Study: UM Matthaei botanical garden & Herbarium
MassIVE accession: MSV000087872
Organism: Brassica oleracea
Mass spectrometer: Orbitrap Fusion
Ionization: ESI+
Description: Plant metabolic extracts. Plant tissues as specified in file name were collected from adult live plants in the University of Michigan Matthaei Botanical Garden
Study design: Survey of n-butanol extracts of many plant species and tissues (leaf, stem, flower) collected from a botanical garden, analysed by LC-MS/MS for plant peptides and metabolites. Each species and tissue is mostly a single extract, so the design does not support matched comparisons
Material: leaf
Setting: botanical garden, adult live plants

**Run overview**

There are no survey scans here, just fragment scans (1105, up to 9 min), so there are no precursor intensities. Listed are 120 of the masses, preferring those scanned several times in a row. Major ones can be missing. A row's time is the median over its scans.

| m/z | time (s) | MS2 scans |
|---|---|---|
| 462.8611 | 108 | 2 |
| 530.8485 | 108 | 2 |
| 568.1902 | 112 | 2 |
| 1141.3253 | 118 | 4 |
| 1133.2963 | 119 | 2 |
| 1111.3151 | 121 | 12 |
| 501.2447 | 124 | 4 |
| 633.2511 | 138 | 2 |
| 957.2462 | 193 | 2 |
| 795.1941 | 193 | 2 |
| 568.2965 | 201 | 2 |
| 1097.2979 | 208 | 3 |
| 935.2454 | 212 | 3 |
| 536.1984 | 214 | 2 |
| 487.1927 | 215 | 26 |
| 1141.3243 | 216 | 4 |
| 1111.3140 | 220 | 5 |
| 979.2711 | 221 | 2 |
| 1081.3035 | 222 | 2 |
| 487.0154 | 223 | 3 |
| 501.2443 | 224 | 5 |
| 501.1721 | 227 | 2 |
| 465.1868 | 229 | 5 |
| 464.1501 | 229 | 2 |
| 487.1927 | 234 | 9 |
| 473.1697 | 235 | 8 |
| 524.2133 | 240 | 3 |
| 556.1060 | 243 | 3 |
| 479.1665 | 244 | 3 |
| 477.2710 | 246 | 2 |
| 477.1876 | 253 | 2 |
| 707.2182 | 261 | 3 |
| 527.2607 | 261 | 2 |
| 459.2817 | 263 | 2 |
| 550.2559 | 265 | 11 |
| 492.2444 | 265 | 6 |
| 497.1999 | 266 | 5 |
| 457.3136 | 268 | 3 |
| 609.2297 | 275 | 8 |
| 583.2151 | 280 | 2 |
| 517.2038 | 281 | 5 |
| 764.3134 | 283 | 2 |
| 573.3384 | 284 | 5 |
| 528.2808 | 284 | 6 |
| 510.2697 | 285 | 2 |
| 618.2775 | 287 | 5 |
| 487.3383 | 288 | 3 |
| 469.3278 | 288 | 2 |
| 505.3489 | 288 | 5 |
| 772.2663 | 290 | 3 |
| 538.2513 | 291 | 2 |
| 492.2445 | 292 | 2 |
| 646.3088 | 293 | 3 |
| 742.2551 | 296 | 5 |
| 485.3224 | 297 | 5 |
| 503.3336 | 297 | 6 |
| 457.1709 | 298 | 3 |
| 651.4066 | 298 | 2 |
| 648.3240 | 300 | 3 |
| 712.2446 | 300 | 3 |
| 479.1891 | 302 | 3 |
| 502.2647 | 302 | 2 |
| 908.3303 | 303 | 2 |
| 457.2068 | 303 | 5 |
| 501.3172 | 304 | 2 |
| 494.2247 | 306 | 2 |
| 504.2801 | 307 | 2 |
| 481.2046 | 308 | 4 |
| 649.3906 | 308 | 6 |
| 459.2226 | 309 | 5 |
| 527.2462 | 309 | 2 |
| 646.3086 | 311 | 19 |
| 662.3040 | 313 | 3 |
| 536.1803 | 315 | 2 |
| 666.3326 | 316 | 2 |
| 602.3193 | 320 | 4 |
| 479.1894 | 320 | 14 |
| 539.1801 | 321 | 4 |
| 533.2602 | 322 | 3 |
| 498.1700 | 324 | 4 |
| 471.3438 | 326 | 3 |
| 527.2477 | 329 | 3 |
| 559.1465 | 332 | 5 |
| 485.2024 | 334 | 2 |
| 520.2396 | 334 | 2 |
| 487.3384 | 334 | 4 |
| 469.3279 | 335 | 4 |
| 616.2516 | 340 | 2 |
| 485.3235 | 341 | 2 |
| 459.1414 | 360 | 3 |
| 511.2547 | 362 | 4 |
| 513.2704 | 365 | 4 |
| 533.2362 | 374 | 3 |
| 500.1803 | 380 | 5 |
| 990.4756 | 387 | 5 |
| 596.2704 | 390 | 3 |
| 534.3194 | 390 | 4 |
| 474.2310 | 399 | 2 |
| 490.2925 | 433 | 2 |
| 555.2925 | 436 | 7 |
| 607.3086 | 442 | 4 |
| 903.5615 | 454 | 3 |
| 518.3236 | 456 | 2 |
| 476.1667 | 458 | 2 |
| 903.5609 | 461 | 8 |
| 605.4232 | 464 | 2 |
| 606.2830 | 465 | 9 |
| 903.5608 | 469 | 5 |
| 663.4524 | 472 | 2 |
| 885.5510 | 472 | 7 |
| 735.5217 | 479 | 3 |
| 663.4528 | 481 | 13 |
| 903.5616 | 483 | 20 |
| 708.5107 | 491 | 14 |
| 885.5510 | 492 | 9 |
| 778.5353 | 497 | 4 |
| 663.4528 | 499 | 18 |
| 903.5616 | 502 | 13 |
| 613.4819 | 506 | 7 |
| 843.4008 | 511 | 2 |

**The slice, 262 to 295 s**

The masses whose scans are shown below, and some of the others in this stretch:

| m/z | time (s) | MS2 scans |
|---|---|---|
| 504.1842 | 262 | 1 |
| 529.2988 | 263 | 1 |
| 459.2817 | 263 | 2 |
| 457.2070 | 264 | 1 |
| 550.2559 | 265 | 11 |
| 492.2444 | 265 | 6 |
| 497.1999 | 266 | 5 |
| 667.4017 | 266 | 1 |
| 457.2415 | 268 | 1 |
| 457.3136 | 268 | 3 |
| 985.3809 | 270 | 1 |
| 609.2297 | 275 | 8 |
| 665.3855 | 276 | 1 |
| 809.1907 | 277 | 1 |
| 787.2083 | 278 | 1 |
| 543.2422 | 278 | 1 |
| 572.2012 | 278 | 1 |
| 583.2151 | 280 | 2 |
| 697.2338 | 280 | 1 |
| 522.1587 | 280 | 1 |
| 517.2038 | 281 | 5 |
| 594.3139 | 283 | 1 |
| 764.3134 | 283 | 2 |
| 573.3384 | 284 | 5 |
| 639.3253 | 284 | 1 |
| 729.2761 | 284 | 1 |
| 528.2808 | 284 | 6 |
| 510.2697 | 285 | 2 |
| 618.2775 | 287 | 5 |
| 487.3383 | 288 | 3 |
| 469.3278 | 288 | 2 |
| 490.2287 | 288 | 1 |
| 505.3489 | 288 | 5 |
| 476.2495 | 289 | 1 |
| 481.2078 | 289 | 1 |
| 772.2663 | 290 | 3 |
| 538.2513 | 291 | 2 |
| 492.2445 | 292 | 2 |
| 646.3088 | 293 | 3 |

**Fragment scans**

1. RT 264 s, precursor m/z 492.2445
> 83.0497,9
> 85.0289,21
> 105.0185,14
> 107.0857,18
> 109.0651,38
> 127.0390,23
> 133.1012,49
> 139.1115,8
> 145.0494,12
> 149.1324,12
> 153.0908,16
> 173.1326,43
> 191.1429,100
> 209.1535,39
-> Peaks explained: 209.1535 C13H21O2+, 191.1429 C13H19O+, 173.1326 C13H17+, 133.1012 C10H13+, 127.0390 C6H7O3+, 109.0651 C7H9O+. C22H38NO11+; most likely C22H34O11 as [M+NH4]+. No structure assigned. (p = 0.97)

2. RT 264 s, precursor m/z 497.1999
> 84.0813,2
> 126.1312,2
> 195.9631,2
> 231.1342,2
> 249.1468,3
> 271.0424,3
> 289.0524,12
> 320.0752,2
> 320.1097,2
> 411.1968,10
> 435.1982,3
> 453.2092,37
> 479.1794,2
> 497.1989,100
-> Appears at about the same time as scan 1, and together they fit one molecule, C22H34O11, as [M+NH4]+ there and [M+Na]+ here. That would make the ion C22H34NaO11+.

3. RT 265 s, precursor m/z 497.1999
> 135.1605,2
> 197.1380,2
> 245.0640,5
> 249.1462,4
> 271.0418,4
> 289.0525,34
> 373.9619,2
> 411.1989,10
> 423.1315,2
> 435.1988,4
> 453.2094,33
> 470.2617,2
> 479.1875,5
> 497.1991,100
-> Appears at about the same time as scan 1, and together they fit one molecule, C22H34O11, as [M+NH4]+ there and [M+Na]+ here. That would make the ion C22H34NaO11+.

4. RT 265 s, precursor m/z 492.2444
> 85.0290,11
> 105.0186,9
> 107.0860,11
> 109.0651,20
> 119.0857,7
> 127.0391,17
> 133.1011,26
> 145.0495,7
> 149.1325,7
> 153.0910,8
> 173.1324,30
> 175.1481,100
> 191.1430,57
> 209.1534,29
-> Assigned product ions: 191.1430 C13H19O+, 175.1481 C13H19+. C22H38NO11+; most likely C22H34O11 as [M+NH4]+. No structure assigned. (p = 0.94)

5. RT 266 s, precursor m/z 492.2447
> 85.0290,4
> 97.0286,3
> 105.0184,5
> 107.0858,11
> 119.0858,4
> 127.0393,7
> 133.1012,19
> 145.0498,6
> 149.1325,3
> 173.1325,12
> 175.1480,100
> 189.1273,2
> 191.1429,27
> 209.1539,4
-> Assigned ions: 191.1429 C13H19O+, 175.1480 C13H19+, 173.1325 C13H17+, 133.1012 C10H13+. C22H38NO11+; most likely C22H34O11 as [M+NH4]+. No structure assigned. (p = 0.95)

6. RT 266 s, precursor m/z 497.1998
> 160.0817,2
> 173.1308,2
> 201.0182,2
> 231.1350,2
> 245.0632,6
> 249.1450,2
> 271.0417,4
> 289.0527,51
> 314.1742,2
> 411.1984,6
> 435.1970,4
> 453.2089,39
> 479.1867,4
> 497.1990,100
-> Comes out with scan 1, and together they fit one molecule, C22H34O11, as [M+NH4]+ there and [M+Na]+ here. That would make the ion C22H34NaO11+.

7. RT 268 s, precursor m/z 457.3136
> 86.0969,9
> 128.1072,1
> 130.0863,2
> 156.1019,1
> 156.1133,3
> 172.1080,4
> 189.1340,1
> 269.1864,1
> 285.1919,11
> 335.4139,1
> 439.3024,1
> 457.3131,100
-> C21H41N6O5+; most likely C21H40N6O5 as [M+H]+. No structure assigned. (p = 0.97)

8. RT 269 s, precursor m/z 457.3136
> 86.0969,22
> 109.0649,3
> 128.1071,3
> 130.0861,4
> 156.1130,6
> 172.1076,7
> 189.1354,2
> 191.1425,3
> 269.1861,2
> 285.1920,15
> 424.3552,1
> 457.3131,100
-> Fragments: 285.1920 C13H25N4O3+, 172.1076 C7H14N3O2+, 156.1130 C7H14N3O+, 130.0861 C6H12NO2+, 109.0649 C7H9O+, 86.0969 C5H12N+. C21H41N6O5+; most likely C21H40N6O5 as [M+H]+. No structure assigned. (p = 0.98)

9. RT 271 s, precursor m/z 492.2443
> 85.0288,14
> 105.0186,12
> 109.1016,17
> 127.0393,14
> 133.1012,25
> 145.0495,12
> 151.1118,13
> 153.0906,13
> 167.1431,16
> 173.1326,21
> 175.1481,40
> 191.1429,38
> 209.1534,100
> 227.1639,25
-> Assigned ions: 209.1534 C13H21O2+, 191.1429 C13H19O+, 175.1481 C13H19+, 133.1012 C10H13+. C22H38NO11+; most likely C22H34O11 as [M+NH4]+. No structure assigned. (p = 0.96)

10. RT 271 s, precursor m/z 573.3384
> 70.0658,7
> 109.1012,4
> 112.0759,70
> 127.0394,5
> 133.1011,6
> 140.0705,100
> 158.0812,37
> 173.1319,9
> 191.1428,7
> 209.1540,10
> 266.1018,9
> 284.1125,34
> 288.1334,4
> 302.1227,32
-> Fragment formulas: 140.0705 C7H10NO2+, 112.0759 C6H10NO+. Best ion formula, uncertain: C28H49N2O10+. (p = 0.51)

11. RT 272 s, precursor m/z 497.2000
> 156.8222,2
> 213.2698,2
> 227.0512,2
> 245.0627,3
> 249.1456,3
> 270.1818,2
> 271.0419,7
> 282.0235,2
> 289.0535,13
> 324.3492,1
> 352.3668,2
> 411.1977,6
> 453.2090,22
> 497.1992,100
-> Appears at about the same time as scan 1, and together they fit one molecule, C22H34O11, as [M+NH4]+ there and [M+Na]+ here. The ion is then C22H34NaO11+.

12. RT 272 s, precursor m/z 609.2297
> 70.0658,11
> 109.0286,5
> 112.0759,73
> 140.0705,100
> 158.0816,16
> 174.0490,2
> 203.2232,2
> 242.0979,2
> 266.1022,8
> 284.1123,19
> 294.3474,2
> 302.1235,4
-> Best ion formula, uncertain: C28H37N2O13+. This ion alone may not settle the call. (p = 0.58)

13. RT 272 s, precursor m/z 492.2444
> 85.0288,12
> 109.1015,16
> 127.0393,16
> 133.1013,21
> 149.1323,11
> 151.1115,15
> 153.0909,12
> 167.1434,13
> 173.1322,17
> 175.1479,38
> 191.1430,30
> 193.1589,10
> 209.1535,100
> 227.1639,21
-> Assigned product ions: 209.1535 C13H21O2+, 175.1479 C13H19+. C22H38NO11+; most likely C22H34O11 as [M+NH4]+. No structure assigned. (p = 0.95)

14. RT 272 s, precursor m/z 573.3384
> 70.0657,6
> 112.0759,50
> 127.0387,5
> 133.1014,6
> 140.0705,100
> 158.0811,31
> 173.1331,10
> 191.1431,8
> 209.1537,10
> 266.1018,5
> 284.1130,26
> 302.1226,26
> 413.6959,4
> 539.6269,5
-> Best ion formula, uncertain: C28H49N2O10+. (p = 0.51)

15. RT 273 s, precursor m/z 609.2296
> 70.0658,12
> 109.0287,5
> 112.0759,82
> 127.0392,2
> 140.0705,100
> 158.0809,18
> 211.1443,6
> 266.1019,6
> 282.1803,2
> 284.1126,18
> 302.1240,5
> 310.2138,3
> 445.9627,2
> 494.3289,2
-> Small ions: 112.0759 C6H10NO+, 70.0658 C4H8N+. Ranked ion formulas (unconfirmed): C28H37N2O13+ 0.24. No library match.

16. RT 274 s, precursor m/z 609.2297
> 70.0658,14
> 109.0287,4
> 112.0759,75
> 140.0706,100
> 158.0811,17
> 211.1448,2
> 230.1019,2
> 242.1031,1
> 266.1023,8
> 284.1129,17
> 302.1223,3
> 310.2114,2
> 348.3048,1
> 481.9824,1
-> Small ions: 112.0759 C6H10NO+, 70.0658 C4H8N+. Ranked ion formulas (unconfirmed): C28H37N2O13+ 0.30. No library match.

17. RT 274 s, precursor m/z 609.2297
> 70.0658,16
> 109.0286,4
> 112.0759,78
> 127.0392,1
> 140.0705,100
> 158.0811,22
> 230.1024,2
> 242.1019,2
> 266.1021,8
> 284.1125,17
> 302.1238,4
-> Small ions: 112.0759 C6H10NO+, 70.0658 C4H8N+. Ranked ion formulas (unconfirmed): C28H37N2O13+ 0.33. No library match.

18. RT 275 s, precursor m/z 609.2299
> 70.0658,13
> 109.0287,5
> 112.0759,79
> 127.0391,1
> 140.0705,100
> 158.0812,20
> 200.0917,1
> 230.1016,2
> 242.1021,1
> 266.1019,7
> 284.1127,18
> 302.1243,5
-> Small ions: 112.0759 C6H10NO+, 70.0658 C4H8N+. Ranked ion formulas (unconfirmed): C28H37N2O13+ 0.26. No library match.

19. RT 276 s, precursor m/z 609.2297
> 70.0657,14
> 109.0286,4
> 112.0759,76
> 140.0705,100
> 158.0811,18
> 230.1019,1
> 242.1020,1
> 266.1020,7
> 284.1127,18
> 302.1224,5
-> Small ions: 112.0759 C6H10NO+, 70.0657 C4H8N+. Ranked ion formulas (unconfirmed): C28H37N2O13+ 0.32. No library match.

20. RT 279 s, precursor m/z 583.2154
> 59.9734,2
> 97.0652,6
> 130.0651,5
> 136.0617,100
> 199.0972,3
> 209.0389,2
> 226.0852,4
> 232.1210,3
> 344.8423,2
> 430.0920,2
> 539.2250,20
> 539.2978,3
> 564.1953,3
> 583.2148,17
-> Neutral losses: CO2 to 539.2250. Best ion formula, uncertain: C31H35O11+. This scan alone may not settle the call. Some main peaks are unassigned, so the spectrum may be mixed.

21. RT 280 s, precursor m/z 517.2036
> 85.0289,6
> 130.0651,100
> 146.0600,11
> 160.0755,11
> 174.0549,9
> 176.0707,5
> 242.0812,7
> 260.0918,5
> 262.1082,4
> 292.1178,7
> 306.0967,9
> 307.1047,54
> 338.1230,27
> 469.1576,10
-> Fragment formulas: 338.1230 C16H20NO7+, 160.0755 C10H10NO+, 130.0651 C9H8N+. [M+NH4]+ of C22H29NO12; a weak lead is O=C(O)Cc1cn(C2OC(CO)C(O)C(O)C2OC2OC(CO)C(O)C(O)C2O)c2ccccc12 or something close to it. (p = 0.68)

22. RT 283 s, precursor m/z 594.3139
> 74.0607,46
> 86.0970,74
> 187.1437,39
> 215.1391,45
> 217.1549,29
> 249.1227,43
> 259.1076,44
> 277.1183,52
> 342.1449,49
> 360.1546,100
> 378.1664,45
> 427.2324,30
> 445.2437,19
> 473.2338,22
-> Composition C27H48NO13+; not identified further. This scan alone may not settle the call. Some main peaks are unassigned, so the spectrum may be mixed.

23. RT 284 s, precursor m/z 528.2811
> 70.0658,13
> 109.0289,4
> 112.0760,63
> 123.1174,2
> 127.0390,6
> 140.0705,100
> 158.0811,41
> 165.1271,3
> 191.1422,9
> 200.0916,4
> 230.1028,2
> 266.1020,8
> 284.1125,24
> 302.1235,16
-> Assigned ions: 158.0811 C7H12NO3+, 140.0705 C7H10NO2+, 112.0760 C6H10NO+. Best ion formula, uncertain: C26H42NO10+. (p = 0.51)

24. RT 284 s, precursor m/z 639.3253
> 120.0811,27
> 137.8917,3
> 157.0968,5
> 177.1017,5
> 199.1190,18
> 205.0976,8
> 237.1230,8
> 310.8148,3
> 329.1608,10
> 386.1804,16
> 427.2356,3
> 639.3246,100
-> Small ions: 120.0811 C8H10N+. Ranked ion formulas (unconfirmed): C33H48N2NaO9+ 0.10. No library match.

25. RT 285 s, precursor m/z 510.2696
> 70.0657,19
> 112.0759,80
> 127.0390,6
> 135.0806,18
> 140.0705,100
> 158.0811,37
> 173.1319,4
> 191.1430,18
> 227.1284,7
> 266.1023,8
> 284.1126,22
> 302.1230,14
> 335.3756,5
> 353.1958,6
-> Composition C26H40NO9+; not identified further. This scan alone may not settle the call. (p = 0.96)

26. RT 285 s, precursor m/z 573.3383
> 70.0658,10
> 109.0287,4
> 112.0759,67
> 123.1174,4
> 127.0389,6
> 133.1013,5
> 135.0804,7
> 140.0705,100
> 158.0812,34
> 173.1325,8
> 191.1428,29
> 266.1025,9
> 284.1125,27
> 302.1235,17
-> Fragment formulas: 302.1235 C13H20NO7+, 284.1125 C13H18NO6+, 191.1428 C13H19O+, 158.0812 C7H12NO3+, 140.0705 C7H10NO2+, 112.0759 C6H10NO+. Best ion formula, uncertain: C28H49N2O10+. (p = 0.51)

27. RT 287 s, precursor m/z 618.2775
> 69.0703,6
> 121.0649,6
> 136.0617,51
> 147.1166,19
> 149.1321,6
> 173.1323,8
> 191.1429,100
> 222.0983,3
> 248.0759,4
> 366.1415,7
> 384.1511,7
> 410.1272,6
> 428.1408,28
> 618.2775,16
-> Best ion formula, uncertain: C28H44NO14+. This scan alone may not settle the call. (p = 0.78)

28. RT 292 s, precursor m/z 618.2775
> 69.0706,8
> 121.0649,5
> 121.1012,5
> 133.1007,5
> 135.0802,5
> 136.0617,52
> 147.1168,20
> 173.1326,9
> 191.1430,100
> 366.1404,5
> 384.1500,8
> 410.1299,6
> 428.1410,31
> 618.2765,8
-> Best ion formula, uncertain: C28H44NO14+. This scan alone may not settle the call. (p = 0.62)

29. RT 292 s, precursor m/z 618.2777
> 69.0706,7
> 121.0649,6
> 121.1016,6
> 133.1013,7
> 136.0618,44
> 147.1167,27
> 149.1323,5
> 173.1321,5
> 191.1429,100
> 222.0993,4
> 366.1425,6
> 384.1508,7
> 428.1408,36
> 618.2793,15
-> Best ion formula, uncertain: C28H44NO14+. This scan alone may not settle the call. (p = 0.61)

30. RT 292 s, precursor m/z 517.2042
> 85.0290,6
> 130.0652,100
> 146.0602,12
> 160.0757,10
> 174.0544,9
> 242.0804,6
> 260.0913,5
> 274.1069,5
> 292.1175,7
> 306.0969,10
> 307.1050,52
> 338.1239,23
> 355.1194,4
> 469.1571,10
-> Fragment formulas: 338.1239 C16H20NO7+, 146.0602 C9H8NO+, 130.0652 C9H8N+. [M+NH4]+ of C22H29NO12; a weak lead is O=C(O)Cc1cn(C2OC(CO)C(O)C(O)C2OC2OC(CO)C(O)C(O)C2O)c2ccccc12 or something close to it. (p = 0.67)

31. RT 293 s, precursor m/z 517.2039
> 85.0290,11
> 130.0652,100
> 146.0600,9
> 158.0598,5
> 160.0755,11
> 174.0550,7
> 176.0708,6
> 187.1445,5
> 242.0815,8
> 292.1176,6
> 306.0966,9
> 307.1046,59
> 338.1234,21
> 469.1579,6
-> [M+NH4]+ of C22H29NO12; a weak lead is O=C(O)Cc1cn(C2OC(CO)C(O)C(O)C2OC2OC(CO)C(O)C(O)C2O)c2ccccc12 or something close to it. (p = 0.67)

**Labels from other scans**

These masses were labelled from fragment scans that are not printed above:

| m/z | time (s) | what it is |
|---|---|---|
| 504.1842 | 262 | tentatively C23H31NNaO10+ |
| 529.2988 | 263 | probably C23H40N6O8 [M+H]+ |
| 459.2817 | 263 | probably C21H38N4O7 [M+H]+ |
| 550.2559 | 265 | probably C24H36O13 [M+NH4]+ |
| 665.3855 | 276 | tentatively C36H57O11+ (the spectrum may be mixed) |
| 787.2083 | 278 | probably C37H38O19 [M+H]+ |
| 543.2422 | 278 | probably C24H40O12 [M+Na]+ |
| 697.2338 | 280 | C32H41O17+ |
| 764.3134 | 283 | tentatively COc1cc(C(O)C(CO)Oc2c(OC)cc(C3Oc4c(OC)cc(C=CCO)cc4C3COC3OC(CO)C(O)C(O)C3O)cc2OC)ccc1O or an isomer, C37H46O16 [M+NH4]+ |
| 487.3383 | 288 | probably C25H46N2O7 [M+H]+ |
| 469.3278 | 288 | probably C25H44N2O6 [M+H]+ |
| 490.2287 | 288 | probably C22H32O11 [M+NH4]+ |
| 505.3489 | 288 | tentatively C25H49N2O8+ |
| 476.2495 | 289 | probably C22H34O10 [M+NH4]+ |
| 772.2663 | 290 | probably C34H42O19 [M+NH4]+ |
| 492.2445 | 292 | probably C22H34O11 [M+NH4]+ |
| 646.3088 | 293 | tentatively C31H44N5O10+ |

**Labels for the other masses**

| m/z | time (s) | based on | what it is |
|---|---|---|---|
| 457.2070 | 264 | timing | probably [M+H-H2O]+ of the molecule that gives 492.2444 (C22H34O11) |
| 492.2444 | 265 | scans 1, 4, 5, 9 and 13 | probably C22H34O11 [M+NH4]+ |
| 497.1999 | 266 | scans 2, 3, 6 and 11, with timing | probably [M+Na]+ of the molecule that gives 492.2444 (C22H34O11) |
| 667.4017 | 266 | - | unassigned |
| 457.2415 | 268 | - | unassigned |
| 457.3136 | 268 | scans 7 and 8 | probably C21H40N6O5 [M+H]+ |
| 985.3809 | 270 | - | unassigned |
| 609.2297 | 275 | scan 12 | tentatively C28H37N2O13+ |
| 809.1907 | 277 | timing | probably [M+Na]+ of the molecule that gives 787.2083 (C37H38O19) |
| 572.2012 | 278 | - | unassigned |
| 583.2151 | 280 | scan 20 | tentatively C31H35O11+ (the spectrum may be mixed) |
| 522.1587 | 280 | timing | probably [M+Na]+ of the molecule that gives 517.2038 (C22H29NO12) |
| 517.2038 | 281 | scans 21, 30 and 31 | tentatively O=C(O)Cc1cn(C2OC(CO)C(O)C(O)C2OC2OC(CO)C(O)C(O)C2O)c2ccccc12 or an isomer, C22H29NO12 [M+NH4]+ |
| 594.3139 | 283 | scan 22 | probably C27H48NO13+ (the spectrum may be mixed) |
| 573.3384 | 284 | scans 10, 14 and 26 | tentatively C28H49N2O10+ |
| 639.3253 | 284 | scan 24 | unassigned |
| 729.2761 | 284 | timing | probably [M+H-H2O]+ of the molecule that gives 764.3134 (C37H46O16) |
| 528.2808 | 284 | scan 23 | tentatively C26H42NO10+ |
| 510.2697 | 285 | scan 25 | probably C26H40NO9+ |
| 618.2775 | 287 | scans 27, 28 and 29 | tentatively C28H44NO14+ |
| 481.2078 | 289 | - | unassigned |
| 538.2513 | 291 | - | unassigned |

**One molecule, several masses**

- At 265 s, 3 masses probably come from one molecule, C22H34O11: 492.2444 [M+NH4]+, 497.1999 [M+Na]+ and 457.2070 [M+H-H2O]+.
- At 278 s, 2 masses probably come from one molecule, C37H38O19: 787.2083 [M+H]+ and 809.1907 [M+Na]+.
- At 281 s, 2 masses probably come from one molecule, tentatively O=C(O)Cc1cn(C2OC(CO)C(O)C(O)C2OC2OC(CO)C(O)C(O)C2O)c2ccccc12 or an isomer (C22H29NO12): 517.2038 [M+NH4]+ and 522.1587 [M+Na]+.
- At 283 s, 2 masses probably come from one molecule, tentatively COc1cc(C(O)C(CO)Oc2c(OC)cc(C3Oc4c(OC)cc(C=CCO)cc4C3COC3OC(CO)C(O)C(O)C3O)cc2OC)ccc1O or an isomer (C37H46O16): 764.3134 [M+NH4]+ and 729.2761 [M+H-H2O]+.